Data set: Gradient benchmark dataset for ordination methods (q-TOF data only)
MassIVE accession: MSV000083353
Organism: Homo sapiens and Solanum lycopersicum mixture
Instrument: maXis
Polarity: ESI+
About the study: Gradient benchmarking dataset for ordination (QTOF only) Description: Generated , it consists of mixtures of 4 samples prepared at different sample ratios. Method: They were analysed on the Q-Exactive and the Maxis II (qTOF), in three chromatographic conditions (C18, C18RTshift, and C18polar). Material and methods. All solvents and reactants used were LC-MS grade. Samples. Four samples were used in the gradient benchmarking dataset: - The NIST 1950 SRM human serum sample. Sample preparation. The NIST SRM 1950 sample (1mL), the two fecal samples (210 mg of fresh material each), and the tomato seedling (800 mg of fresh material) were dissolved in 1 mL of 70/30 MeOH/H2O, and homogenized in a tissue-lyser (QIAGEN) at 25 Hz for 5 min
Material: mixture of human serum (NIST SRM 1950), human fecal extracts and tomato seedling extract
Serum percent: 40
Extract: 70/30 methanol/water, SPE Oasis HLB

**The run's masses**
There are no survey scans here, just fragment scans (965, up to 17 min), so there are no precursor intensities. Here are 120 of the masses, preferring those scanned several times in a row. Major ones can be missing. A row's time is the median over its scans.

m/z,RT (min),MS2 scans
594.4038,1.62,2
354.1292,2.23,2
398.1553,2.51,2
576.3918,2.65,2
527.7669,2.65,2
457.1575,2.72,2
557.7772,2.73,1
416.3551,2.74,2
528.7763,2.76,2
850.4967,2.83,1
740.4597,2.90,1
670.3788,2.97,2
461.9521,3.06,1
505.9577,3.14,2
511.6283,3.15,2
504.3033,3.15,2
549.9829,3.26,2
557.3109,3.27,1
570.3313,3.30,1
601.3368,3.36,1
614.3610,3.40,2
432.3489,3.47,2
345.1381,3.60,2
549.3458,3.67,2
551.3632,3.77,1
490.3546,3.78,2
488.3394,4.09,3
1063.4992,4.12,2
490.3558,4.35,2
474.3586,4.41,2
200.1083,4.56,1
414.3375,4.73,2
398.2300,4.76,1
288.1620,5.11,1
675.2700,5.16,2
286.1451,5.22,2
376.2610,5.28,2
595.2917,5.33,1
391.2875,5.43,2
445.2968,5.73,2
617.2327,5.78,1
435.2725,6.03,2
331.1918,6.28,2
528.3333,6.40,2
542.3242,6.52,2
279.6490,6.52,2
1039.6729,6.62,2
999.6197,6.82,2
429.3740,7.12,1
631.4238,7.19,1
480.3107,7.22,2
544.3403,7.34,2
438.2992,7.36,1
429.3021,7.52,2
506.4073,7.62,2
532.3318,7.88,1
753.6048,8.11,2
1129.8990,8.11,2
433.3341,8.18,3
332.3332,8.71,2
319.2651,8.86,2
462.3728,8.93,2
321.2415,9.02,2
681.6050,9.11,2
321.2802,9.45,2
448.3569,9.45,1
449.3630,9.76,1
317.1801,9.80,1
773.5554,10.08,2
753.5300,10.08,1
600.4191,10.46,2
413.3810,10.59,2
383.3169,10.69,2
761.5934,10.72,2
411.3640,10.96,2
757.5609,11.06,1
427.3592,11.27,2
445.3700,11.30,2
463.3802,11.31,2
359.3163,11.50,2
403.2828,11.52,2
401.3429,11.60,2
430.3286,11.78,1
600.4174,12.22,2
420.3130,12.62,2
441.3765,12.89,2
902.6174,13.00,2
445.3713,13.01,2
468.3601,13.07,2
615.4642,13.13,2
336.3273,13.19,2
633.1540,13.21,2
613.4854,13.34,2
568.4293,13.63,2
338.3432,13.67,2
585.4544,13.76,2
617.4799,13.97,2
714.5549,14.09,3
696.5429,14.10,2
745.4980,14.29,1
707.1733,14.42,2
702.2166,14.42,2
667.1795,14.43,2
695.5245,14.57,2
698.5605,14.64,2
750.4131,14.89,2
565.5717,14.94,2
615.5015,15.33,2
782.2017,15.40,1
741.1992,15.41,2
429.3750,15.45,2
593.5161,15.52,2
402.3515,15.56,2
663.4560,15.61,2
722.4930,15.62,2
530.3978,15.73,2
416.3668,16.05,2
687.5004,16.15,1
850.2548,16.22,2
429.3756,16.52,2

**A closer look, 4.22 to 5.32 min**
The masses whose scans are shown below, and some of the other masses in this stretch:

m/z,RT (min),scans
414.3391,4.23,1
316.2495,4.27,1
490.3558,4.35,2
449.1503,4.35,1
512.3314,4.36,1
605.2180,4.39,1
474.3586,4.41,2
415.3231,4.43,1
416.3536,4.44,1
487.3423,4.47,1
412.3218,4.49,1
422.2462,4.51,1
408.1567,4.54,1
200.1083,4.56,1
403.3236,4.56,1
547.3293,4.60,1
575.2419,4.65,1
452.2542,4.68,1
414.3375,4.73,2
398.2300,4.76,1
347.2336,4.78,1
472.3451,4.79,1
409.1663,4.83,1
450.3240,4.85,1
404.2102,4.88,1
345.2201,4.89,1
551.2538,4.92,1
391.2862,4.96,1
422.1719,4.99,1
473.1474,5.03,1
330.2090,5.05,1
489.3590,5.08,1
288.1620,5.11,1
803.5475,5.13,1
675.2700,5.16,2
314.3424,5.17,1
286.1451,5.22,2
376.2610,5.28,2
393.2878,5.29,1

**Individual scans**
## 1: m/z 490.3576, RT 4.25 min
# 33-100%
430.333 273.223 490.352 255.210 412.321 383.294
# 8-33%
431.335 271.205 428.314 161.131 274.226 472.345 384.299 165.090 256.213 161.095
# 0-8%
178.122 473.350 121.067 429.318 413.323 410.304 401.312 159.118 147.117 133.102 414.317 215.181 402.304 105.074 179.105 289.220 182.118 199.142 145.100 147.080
Likely formula C29H47NO5 ([M+H]+, ion C29H48NO5+). Likely class: Steroids and steroid derivatives. This scan alone may not settle the call.
Peak assignments: 490.352 precursor; 430.333 C27H44NO3+; 428.314 C27H42NO3+; 412.321 C27H42NO2+; 410.304 C27H40NO2+; 383.294 C26H39O2+; 273.223 C19H29O+; 271.205 C19H27O+; 159.118 C12H15+; 147.117 C11H15+; 133.102 C10H13+

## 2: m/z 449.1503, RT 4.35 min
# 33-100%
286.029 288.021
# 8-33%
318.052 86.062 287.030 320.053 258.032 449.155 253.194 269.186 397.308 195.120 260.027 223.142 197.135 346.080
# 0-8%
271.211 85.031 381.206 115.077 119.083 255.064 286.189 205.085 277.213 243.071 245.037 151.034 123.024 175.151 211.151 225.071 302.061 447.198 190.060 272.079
The ion is C22H26ClN2O6+. This scan alone may not settle the call.

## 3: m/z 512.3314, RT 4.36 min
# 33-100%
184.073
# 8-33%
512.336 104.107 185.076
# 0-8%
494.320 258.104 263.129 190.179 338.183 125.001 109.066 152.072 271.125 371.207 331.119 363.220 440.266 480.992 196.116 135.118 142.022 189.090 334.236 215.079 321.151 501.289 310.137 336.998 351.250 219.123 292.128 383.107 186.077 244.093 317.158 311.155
Fragments with one fitting formula: 109.066 C7H9O+, 104.107 C5H14NO+. Possible markers: 104.107 (choline).

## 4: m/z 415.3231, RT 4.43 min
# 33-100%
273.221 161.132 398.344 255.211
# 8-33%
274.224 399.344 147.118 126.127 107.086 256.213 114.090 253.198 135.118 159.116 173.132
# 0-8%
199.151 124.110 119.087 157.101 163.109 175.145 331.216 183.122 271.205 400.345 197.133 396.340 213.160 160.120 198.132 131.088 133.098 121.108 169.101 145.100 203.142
The ion is C27H43O3+. This scan alone may not settle the call.
Candidates for C27H42O3 [M+H]+, with the chance of each: diosgenin, CC1CCC2(OC1)OC1CC3C4CC=C5CC(O)CCC5(C)C4CCC3(C)C1C2C: 15%; 3beta-HYDROXYISOALLOSPIROST-9(11)-ENE, CC1CCC2(OC1)OC1CC3C4CCC5CC(O)CCC5(C)C4=CCC3(C)C1C2C: 7%; not listed: 78%
Peak assignments: 273.221 C19H29O+; 271.205 C19H27O+; 255.211 C19H27+; 203.142 C14H19O+; 197.133 C15H17+; 169.101 C13H13+; 161.132 C12H17+; 159.116 C12H15+; 157.101 C12H13+; 147.118 C11H15+; 107.086 C8H11+

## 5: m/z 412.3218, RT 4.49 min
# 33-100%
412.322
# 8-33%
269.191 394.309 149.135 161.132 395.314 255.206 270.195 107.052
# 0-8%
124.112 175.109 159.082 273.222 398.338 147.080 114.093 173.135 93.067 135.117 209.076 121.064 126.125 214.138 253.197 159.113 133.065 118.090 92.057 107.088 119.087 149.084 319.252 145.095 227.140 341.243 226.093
The ion is C27H42NO2+. This scan alone may not settle the call.

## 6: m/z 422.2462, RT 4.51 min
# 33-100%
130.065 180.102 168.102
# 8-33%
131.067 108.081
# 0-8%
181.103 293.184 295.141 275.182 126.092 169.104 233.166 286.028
Likely formula C25H31N3O3 ([M+H]+, ion C25H32N3O3+).
Peak assignments: 180.102 C10H14NO2+; 168.102 C9H14NO2+; 130.065 C9H8N+; 108.081 C7H10N+

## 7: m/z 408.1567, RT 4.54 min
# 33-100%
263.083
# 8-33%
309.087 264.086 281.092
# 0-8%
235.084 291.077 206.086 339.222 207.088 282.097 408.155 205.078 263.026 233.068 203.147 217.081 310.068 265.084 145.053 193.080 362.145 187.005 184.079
Likely formula C22H21N3O5 ([M+H]+, ion C22H22N3O5+).
Candidates for C22H21N3O5 [M+H]+, with the chance of each: CC(C)C(NC(=O)c1cc2c([nH]c3ccccc32)c(-c2ccc(CO)o2)n1)C(=O)O (in silico): 23%; not listed: 77%
Peak assignments: 408.155 precursor; 309.087 C17H13N2O4+; 291.077 C17H11N2O3+; 281.092 C16H13N2O3+; 263.083 C16H11N2O2+

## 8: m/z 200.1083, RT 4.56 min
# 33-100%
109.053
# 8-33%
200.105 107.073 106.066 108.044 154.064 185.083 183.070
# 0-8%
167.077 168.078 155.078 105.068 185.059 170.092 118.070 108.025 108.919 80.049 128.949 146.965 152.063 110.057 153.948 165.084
Likely formula C13H13NO ([M+H]+, ion C13H14NO+). Likely class: Benzene and substituted derivatives. This scan alone may not settle the call.
Peak assignments: 200.105 precursor; 185.083 C12H11NO+•; 109.053 C6H7NO+•; 108.044 C6H6NO+; 107.073 C7H9N+•; 106.066 C7H8N+; 80.049 C5H6N+

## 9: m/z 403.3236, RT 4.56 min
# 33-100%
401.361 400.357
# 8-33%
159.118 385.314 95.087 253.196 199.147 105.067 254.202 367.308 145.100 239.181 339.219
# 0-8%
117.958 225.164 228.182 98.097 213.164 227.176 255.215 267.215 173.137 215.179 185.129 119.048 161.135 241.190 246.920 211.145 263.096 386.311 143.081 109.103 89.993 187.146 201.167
The ion is C26H43O3+. This scan alone may not settle the call. Much of the strong signal is not assigned to this ion.

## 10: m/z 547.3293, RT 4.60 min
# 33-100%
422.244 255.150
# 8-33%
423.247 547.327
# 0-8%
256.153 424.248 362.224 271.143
Likely formula C32H42N4O4 ([M+H]+, ion C32H43N4O4+). Likely class: Tetrapyrroles and derivatives.
Peak assignments: 547.327 precursor; 422.244 C25H32N3O3+; 255.150 C16H19N2O+

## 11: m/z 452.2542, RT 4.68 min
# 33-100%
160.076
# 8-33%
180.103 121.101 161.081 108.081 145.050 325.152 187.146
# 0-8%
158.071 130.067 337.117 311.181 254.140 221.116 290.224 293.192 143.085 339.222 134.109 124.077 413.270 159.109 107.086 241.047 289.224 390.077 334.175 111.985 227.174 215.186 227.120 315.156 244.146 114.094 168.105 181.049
Ion formula probably C26H34N3O4+. This scan alone may not settle the call.
Peak assignments: 334.175 C17H24N3O4+; 311.181 C24H23+; 290.224 C17H28N3O+; 254.140 C13H20NO4+; 160.076 C10H10NO+; 158.071 C9H8N3+; 145.050 C6H9O4+; 143.085 C11H11+; 121.101 C9H13+; 108.081 C7H10N+; 107.086 C8H11+

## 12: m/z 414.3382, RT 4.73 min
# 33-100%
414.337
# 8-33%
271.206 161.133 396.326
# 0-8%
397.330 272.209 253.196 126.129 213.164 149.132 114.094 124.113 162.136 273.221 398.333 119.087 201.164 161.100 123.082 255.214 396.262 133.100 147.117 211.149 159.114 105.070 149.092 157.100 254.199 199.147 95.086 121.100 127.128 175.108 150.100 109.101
Tentatively Solasodine, CC1CCC2(NC1)OC1CC3C4CC=C5CC(O)CCC5(C)C4CCC3(C)C1C2C (C27H43NO2, [M+H]+).
Candidates for C27H43NO2 [M+H]+, with the chance of each: Solasodine, CC1CCC2(NC1)OC1CC3C4CC=C5CC(O)CCC5(C)C4CCC3(C)C1C2C: 60%; CC1CCC2(NC1)OC1CC3C4CCC5CCC=C(O)C5(C)C4CCC3(C)C1C2C: 6%; not listed: 34%
Peak assignments: 414.337 precursor; 396.326 C27H42NO+; 273.221 C19H29O+; 271.206 C19H27O+; 253.196 C19H25+; 213.164 C16H21+; 201.164 C15H21+; 161.133 C12H17+; 149.132 C11H17+; 124.113 C8H14N+

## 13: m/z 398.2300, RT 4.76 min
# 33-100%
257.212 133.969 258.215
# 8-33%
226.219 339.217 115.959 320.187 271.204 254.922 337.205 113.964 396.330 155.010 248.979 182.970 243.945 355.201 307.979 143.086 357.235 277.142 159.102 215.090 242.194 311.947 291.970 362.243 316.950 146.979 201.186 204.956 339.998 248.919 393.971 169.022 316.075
Ion formula probably C17H37NO7P+. This scan alone may not settle the call.

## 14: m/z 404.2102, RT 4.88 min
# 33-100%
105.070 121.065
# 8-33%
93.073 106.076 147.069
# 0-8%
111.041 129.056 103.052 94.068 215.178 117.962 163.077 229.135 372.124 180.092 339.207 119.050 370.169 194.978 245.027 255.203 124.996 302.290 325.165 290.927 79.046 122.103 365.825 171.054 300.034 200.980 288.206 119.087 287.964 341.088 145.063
Likely formula C22H26O6 ([M+NH4]+, ion C22H30NO6+). This scan alone may not settle the call.
Candidates for C22H26O6 [M+NH4]+, with the chance of each: Cc1ccc(C2OC3COC(c4ccc(C)cc4)OC3C(C(O)CO)O2)cc1: 28%; Cc1ccc(C2OCC(C3OC(c4ccc(C)cc4)OC3C(O)CO)O2)cc1: 9%; Cc1ccc(C2OCC(C(O)C(O)C3COC(c4ccc(C)cc4)O3)O2)cc1: 8%; Cc1ccc(COC2OC3COC(c4ccc(C)cc4)OC3C(O)C2O)cc1: 6%; CC1(c2ccccc2)OC2COC(C)(c3ccccc3)OC2C(C(O)CO)O1: 4%; not listed: 45%
Peak assignments: 121.065 C8H9O+; 105.070 C8H9+

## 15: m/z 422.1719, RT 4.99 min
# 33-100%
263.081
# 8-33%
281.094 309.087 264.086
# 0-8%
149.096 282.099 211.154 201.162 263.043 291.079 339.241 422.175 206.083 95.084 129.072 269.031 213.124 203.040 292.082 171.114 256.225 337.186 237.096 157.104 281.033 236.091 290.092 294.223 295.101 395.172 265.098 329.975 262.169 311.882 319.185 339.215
Likely formula C23H23N3O5 ([M+H]+, ion C23H24N3O5+).
Candidates for C23H23N3O5 [M+H]+, with the chance of each: CC(C)CC(NC(=O)c1cc2c([nH]c3ccccc32)c(-c2ccc(CO)o2)n1)C(=O)O (in silico): 11%; CCC(C)C(NC(=O)c1cc2c([nH]c3ccccc32)c(-c2ccc(CO)o2)n1)C(=O)O (in silico): 8%; not listed: 81%
Peak assignments: 422.175 precursor; 309.087 C17H13N2O4+; 281.094 C16H13N2O3+; 263.081 C16H11N2O2+; 149.096 C10H13O+

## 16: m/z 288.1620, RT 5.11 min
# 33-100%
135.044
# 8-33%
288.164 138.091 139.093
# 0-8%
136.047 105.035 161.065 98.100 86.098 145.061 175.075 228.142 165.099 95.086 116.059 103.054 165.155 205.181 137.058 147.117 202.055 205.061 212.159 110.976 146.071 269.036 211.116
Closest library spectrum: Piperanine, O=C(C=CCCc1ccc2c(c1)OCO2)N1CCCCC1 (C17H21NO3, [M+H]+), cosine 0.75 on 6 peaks; too weak to name it. Candidate ion formulas, none certain: C17H22NO3+, score 0.14. Fragments with one fitting formula: 95.086 C7H11+.

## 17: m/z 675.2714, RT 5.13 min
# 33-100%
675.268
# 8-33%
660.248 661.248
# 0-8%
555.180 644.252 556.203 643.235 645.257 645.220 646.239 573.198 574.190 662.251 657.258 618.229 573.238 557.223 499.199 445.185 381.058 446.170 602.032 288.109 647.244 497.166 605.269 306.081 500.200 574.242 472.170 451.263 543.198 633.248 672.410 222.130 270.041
Ion formula probably C38H40N2NaO8+.
Peak assignments: 675.268 precursor; 660.248 C37H37N2NaO8+•; 657.258 C38H38N2NaO7+; 646.239 C37H37NNaO8+; 645.257 C37H38N2NaO7+; 645.220 C36H34N2NaO8+; 644.252 C37H37N2NaO7+•; 633.248 C37H38NaO8+; 573.198 C33H30N2NaO6+; 556.203 C35H28N2O5+•; 543.198 C30H32NaO8+; 499.199 C31H28N2NaO3+; 472.170 C35H22NO+; 381.058 C18H14NaO8+; 288.109 C12H18NO7+; 270.041 C14H8NO5+

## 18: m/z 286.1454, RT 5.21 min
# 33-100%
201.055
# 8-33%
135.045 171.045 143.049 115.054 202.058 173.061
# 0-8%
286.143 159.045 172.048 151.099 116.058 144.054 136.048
Level 2: Piperine | C17H19NO3 | [M+H]+ | O=C(C=CC=Cc1ccc2c(c1)OCO2)N1CCCCC1. Class: Alkaloids and derivatives.
Peak assignments: 286.143 precursor; 201.055 C12H9O3+ (piece *C(=O)C=CC=Cc1ccc2c(c1)OCO2); 173.061 C11H9O2+ (piece *C=CC=Cc1ccc2c(c1)OCO2); 171.045 C11H7O2+; 159.045 C10H7O2+; 143.049 C10H7O+; 135.045 C8H7O2+; 115.054 C9H7+

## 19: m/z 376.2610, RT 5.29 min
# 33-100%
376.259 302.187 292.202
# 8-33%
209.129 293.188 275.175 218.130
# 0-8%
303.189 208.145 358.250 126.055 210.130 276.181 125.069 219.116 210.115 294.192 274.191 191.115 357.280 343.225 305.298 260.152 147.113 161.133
The ion is C21H34N3O3+.
Peak assignments: 376.259 precursor; 358.250 C21H32N3O2+; 302.187 C17H24N3O2+; 293.188 C16H25N2O3+; 292.202 C16H26N3O2+; 275.175 C16H23N2O2+; 274.191 C16H24N3O+; 218.130 C12H16N3O+; 209.129 C11H17N2O2+; 208.145 C11H18N3O+; 126.055 C6H8NO2+

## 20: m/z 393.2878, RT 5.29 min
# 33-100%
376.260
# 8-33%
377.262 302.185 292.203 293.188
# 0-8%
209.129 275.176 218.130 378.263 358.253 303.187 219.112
Tentatively CC(C)(C)C(=O)Nc1cc(NC(=O)C(C)(C)C)cc(NC(=O)C(C)(C)C)c1 or a related isomer (C21H33N3O3, [M+NH4]+). Likely class: Benzene and substituted derivatives.
Candidates for C21H33N3O3 [M+NH4]+, with the chance of each: CC(C)(C)C(=O)Nc1cc(NC(=O)C(C)(C)C)cc(NC(=O)C(C)(C)C)c1: 39%; N-[3,5-bis(2-methylbutanoylamino)phenyl]-2-methylbutanamide, CCC(C)C(=O)Nc1cc(NC(=O)C(C)CC)cc(NC(=O)C(C)CC)c1: 5%; not listed: 56%
Peak assignments: 376.260 C21H34N3O3+; 293.188 C16H25N2O3+; 292.203 C16H26N3O2+; 275.176 C16H23N2O2+; 209.129 C11H17N2O2+

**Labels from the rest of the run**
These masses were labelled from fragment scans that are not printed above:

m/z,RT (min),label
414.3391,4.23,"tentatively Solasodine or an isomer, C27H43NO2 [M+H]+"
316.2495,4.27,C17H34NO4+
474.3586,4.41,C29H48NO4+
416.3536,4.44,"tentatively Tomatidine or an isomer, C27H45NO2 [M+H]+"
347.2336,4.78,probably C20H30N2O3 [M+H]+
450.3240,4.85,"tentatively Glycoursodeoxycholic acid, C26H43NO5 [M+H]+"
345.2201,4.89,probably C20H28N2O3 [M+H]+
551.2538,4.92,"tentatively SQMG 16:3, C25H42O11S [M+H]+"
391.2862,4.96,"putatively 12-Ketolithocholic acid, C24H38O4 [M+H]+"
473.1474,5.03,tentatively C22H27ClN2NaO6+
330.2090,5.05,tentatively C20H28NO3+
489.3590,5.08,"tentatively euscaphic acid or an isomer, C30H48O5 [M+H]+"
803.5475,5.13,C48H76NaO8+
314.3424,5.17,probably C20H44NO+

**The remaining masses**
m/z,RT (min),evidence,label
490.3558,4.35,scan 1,probably C29H47NO5 [M+H]+
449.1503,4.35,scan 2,probably C22H26ClN2O6+
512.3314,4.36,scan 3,unassigned
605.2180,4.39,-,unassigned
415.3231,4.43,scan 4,probably C27H43O3+
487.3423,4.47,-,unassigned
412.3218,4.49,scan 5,probably C27H42NO2+
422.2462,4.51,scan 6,probably C25H31N3O3 [M+H]+
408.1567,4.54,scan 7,probably C22H21N3O5 [M+H]+
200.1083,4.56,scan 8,probably C13H13NO [M+H]+
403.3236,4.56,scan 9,probably C26H43O3+ (the spectrum may be mixed)
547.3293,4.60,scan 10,probably C32H42N4O4 [M+H]+
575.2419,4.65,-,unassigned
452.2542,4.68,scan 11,tentatively C26H34N3O4+
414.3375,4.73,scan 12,"tentatively Solasodine, C27H43NO2 [M+H]+"
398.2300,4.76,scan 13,tentatively C17H37NO7P+
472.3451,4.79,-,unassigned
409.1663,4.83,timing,probably [M+Na]+ of the molecule that gives 404.2102 (C22H26O6)
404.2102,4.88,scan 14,probably C22H26O6 [M+NH4]+
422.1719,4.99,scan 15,probably C23H23N3O5 [M+H]+
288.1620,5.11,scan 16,unassigned
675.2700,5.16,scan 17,tentatively C38H40N2NaO8+
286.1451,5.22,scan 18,"putatively Piperine, C17H19NO3 [M+H]+"
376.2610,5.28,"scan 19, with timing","probably [M+H]+ of the molecule that gives 393.2878 (C21H33N3O3), usually a lab contaminant"
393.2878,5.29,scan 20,"tentatively CC(C)(C)C(=O)Nc1cc(NC(=O)C(C)(C)C)cc(NC(=O)C(C)(C)C)c1 or an isomer, C21H33N3O3 [M+NH4]+, usually a lab contaminant"

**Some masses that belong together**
- At 4.88 min, 2 masses probably come from one molecule, C22H26O6: 404.2102 [M+NH4]+ and 409.1663 [M+Na]+.
- At 5.29 min, 2 masses probably come from one molecule, tentatively CC(C)(C)C(=O)Nc1cc(NC(=O)C(C)(C)C)cc(NC(=O)C(C)(C)C)c1 or an isomer (C21H33N3O3), usually a lab contaminant: 393.2878 [M+NH4]+ and 376.2610 [M+H]+.